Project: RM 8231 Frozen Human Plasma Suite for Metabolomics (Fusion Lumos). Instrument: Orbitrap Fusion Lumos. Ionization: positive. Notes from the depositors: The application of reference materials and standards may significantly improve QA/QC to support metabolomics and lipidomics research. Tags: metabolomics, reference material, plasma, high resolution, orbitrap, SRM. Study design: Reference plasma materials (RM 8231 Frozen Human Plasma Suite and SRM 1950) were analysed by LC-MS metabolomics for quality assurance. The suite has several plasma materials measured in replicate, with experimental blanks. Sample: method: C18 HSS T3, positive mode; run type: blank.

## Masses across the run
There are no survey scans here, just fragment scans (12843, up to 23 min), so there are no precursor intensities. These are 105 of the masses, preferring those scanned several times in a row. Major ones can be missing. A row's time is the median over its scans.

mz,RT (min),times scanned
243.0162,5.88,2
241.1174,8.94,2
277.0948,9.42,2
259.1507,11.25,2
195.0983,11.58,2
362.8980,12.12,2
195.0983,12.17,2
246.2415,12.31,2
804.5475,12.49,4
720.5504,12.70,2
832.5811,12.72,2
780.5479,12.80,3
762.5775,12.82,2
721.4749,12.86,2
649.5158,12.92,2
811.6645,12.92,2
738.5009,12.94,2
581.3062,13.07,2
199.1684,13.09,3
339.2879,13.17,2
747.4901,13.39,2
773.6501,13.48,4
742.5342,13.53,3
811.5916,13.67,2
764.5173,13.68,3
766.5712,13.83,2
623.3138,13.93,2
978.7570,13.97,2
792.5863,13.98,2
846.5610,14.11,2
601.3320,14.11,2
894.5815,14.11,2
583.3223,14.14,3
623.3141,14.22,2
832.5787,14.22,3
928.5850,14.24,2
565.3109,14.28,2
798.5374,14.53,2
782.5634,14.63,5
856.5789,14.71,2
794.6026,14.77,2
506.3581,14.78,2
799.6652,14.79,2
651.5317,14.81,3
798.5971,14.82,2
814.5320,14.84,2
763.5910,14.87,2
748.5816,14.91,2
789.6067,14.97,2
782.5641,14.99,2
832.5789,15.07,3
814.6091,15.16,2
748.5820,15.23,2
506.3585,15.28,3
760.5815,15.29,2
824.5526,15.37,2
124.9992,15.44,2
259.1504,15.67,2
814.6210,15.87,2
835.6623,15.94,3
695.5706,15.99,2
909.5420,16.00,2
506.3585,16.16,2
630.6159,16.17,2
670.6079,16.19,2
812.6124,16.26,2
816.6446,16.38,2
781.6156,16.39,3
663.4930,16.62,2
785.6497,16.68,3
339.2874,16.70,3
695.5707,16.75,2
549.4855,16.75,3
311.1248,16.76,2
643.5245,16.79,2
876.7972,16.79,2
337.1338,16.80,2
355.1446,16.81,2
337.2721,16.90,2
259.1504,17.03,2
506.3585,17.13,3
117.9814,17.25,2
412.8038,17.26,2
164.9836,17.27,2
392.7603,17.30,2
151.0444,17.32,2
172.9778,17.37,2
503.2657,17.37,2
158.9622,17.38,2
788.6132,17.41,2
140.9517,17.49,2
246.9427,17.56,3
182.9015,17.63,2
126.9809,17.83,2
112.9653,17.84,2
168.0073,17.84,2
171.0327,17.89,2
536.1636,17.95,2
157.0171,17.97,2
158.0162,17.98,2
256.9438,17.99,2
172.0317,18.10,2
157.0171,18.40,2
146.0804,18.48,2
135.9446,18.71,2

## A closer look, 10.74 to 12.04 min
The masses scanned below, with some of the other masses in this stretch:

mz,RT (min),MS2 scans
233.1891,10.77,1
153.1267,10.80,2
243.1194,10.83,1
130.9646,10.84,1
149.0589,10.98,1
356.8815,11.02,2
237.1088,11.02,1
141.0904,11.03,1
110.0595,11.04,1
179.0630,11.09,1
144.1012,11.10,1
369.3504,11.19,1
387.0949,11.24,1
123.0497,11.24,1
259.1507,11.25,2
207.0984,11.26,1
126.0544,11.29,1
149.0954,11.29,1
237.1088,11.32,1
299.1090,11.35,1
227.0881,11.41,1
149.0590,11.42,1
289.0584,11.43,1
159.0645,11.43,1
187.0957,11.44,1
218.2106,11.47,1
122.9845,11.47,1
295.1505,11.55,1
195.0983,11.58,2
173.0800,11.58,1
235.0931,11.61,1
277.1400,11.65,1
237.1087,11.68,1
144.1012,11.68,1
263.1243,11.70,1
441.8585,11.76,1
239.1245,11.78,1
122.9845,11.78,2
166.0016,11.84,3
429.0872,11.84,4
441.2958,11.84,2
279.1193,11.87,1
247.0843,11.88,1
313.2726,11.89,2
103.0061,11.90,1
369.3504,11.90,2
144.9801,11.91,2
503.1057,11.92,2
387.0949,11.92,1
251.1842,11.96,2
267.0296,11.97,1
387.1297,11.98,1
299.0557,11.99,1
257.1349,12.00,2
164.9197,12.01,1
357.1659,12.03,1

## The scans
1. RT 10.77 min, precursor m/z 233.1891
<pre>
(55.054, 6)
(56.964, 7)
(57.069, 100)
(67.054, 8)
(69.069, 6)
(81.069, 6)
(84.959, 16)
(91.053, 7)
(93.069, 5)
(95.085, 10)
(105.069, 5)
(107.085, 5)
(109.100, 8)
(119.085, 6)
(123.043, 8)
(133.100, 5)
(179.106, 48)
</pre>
Fragment formulas: 109.100 C8H13+, 95.085 C7H11+, 91.053 C7H7+, 67.054 C5H7+, 57.069 C4H9+, 55.054 C4H7+. Composition C16H25O+; not identified further. (p = 0.99)

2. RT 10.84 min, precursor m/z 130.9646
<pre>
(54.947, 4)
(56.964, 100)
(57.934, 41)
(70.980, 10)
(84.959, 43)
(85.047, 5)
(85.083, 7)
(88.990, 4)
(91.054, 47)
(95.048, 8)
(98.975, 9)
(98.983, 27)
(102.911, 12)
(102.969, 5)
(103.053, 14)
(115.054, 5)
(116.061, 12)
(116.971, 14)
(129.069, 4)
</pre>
Likely calcium adduct ion: CaC2H3O4+. (p = 0.85)

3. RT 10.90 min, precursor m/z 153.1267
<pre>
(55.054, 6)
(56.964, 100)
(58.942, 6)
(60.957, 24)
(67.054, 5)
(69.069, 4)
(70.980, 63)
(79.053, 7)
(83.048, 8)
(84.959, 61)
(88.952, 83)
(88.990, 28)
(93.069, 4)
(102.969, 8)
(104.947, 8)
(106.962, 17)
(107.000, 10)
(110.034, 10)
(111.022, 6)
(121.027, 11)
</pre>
Assigned ions: 83.048 C5H7O+, 79.053 C6H7+, 55.054 C4H7+. Ion C10H17O+, likely [M+H]+ of C10H16O; structure open. Some main peaks are unassigned, so the spectrum may be mixed.

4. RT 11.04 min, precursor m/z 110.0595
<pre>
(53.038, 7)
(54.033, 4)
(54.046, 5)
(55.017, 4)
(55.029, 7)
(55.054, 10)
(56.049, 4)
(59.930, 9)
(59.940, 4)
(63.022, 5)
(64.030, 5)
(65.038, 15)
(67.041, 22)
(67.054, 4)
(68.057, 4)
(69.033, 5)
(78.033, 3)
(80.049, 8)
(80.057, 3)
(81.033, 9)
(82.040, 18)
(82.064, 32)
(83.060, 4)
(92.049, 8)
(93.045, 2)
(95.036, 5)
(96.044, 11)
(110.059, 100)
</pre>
Mass differences fit H2O to 92.049, CO to 82.064, CH2O to 80.049, CH3NO to 65.038. Ion C6H8NO+, likely [M+H]+ of C6H7NO; structure open. (p = 0.72)

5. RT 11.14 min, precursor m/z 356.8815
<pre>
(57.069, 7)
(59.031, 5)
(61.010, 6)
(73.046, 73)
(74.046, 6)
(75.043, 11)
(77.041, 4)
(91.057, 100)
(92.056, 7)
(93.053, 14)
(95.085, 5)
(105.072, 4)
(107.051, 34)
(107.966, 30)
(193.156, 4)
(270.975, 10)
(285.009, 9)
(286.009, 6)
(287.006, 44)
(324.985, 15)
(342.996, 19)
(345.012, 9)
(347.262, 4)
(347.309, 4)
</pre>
By mass alone: 93.053 C3H9O3+, 75.043 C3H7O2+, 57.069 C4H9+.

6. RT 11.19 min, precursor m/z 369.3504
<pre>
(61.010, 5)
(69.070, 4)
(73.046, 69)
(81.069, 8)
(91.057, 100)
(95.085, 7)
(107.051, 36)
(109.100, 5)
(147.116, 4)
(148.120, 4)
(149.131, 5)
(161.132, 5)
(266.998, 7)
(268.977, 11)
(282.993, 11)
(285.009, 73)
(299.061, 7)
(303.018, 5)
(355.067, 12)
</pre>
Reads as siloxane background ion. (p = 0.95)

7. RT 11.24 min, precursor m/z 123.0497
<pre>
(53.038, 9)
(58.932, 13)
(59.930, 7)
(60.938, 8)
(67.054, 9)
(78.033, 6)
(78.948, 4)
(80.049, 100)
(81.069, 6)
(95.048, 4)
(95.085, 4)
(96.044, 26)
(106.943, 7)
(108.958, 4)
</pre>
Not annotated.

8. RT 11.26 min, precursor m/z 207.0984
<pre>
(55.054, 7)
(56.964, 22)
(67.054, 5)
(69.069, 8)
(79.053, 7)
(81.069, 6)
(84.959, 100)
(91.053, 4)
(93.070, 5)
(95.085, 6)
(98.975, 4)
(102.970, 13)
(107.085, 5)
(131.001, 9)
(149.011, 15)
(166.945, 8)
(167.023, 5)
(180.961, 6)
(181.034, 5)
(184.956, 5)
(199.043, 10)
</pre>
By mass alone: 95.085 C7H11+, 81.069 C6H9+, 79.053 C6H7+, 69.069 C5H9+, 55.054 C4H7+.

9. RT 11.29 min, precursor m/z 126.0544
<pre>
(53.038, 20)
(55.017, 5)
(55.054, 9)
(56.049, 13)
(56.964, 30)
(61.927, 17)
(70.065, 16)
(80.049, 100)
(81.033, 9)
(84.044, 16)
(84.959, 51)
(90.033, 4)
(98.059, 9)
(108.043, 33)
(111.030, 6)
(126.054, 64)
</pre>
Mass differences fit H2O to 108.043, C2H2O to 84.044, CH2O2 to 80.049. Ion C6H8NO2+, likely [M+H]+ of C6H7NO2; structure open. (p = 0.75).
Ranked candidates for C6H7NO2 [M+H]+:
- 4-Aminocatechol, Nc1ccc(O)c(O)c1: 0.11
- 4-iminocyclohexa-1,5-diene-1,3-diol, N=C1C=CC(O)=CC1O: 0.04
- 3-aminobenzene-1,2-diol, Nc1cccc(O)c1O: 0.03
- not listed: 0.82

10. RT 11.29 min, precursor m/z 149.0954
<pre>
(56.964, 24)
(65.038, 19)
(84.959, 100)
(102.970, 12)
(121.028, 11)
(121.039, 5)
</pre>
Tentative composition C10H13O+. Some main peaks are unassigned, so the spectrum may be mixed.

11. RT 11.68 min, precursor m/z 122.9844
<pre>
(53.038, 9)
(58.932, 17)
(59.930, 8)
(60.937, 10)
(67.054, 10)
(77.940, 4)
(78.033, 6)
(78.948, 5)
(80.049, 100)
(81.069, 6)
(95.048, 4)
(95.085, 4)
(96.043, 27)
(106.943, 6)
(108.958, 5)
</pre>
Unknown.

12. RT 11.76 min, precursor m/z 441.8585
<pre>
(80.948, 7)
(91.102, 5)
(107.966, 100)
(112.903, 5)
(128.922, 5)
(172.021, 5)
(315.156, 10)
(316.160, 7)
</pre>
Reads as inorganic or metal-containing ion. (p = 0.65)

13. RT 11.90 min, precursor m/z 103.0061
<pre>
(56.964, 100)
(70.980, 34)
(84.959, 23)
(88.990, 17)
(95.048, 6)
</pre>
Reads as inorganic or metal-containing ion. (p = 0.80)

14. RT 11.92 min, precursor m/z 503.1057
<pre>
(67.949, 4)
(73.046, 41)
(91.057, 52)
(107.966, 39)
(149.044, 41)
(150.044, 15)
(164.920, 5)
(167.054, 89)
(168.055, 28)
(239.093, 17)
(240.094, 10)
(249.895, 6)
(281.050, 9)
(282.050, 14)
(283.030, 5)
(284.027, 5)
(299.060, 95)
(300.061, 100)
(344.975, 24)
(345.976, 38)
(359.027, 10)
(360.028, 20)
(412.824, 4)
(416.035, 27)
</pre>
Reads as siloxane background ion. (p = 0.95)

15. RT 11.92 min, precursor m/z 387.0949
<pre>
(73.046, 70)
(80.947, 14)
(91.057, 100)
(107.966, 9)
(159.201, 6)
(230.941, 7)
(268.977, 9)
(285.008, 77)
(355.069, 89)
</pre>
Reads as siloxane background ion. (p = 0.95)

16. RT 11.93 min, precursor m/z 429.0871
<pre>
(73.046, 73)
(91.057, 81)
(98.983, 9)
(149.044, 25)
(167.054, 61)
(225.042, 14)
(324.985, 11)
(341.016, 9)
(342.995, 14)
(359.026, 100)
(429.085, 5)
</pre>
Reads as siloxane background ion. (p = 0.95)

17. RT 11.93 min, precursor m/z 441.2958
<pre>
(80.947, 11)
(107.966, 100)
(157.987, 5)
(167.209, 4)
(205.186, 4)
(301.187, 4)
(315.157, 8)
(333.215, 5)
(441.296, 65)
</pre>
Tentative composition C26H42NaO4+. Some main peaks are unassigned, so the spectrum may be mixed.

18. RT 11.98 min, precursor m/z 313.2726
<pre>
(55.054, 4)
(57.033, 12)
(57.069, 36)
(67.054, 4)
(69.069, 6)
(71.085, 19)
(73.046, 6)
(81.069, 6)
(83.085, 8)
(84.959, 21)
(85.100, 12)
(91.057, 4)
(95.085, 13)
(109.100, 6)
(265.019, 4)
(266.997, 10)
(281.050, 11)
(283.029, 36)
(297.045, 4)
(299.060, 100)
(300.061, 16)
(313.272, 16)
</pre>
By mass alone: 95.085 C7H11+, 85.100 C6H13+, 71.085 C5H11+, 57.069 C4H9+, 57.033 C3H5O+.

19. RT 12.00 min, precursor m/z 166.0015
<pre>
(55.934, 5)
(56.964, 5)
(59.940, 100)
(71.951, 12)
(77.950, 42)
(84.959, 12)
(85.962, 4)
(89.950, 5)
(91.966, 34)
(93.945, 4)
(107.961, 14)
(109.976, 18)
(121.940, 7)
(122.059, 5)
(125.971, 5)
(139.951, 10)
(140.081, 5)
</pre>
Reads as inorganic or metal-containing ion. (p = 0.80)

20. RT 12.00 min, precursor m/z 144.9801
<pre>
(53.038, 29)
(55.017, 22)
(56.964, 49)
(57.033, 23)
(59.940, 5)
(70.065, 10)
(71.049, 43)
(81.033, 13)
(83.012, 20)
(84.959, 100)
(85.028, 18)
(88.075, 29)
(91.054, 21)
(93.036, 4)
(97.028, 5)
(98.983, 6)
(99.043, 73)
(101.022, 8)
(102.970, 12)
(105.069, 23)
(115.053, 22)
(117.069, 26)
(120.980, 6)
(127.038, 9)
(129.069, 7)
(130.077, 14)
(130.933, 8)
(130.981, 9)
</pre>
Mass differences fit C2H2O to 102.970, C2H4O2 to 84.959. By mass alone: 83.012 C4H3O2+.

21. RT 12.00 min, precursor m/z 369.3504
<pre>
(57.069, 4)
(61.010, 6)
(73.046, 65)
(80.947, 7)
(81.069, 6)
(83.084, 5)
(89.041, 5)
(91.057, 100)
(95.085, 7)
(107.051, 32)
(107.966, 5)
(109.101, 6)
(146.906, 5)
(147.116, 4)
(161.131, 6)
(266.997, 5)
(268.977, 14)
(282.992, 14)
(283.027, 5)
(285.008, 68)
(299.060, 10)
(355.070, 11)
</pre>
Reads as siloxane background ion. (p = 0.95)

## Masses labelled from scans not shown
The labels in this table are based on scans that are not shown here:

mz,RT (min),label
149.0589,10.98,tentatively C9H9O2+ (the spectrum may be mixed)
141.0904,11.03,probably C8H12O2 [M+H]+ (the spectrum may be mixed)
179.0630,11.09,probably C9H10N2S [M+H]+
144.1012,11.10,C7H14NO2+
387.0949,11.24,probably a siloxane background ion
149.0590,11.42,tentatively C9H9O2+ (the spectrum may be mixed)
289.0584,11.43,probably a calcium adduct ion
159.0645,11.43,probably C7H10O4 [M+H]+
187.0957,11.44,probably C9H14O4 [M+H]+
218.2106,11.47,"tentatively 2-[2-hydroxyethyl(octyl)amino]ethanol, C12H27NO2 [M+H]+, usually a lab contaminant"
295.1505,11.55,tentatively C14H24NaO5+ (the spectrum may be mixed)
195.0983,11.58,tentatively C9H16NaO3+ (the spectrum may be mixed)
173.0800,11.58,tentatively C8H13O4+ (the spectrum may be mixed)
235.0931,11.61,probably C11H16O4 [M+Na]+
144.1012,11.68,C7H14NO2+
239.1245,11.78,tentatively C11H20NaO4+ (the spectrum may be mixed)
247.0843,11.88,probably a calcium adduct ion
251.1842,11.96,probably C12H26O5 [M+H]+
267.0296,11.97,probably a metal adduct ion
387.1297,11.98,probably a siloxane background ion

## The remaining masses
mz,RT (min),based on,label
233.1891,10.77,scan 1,C16H25O+
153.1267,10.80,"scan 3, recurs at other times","probably C10H16O [M+H]+ (the spectrum may be mixed) (perhaps background, or a peak's tail)"
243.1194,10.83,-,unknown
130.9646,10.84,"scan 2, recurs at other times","probably a calcium adduct ion (perhaps background, or a peak's tail)"
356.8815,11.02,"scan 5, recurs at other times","unknown (perhaps background, or a peak's tail)"
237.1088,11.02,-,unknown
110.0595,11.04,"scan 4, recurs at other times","probably C6H7NO [M+H]+ (perhaps background, or a peak's tail)"
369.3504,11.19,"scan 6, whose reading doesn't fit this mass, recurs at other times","unknown (perhaps background, or a peak's tail)"
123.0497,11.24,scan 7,unknown
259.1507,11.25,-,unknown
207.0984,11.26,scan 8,unknown
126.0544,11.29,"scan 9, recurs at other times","probably C6H7NO2 [M+H]+ (perhaps background, or a peak's tail)"
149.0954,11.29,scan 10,tentatively C10H13O+ (the spectrum may be mixed)
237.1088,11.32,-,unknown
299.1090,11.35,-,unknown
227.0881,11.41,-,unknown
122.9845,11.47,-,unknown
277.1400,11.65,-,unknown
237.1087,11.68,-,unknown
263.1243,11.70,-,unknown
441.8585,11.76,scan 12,probably an inorganic or metal-containing ion
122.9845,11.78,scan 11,unknown
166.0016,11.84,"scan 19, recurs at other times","probably an inorganic or metal-containing ion (perhaps background, or a peak's tail)"
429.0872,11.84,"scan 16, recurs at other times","probably a siloxane background ion (perhaps background, or a peak's tail)"
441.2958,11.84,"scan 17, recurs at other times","tentatively C26H42NaO4+ (the spectrum may be mixed) (perhaps background, or a peak's tail)"
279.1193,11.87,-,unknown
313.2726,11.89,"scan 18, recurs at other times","unknown (perhaps background, or a peak's tail)"
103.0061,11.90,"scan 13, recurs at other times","probably an inorganic or metal-containing ion (perhaps background, or a peak's tail)"
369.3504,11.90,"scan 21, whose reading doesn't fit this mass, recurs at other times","unknown (perhaps background, or a peak's tail)"
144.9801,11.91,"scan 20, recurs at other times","unknown (perhaps background, or a peak's tail)"
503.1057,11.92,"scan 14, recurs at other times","probably a siloxane background ion (perhaps background, or a peak's tail)"
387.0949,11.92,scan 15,probably a siloxane background ion
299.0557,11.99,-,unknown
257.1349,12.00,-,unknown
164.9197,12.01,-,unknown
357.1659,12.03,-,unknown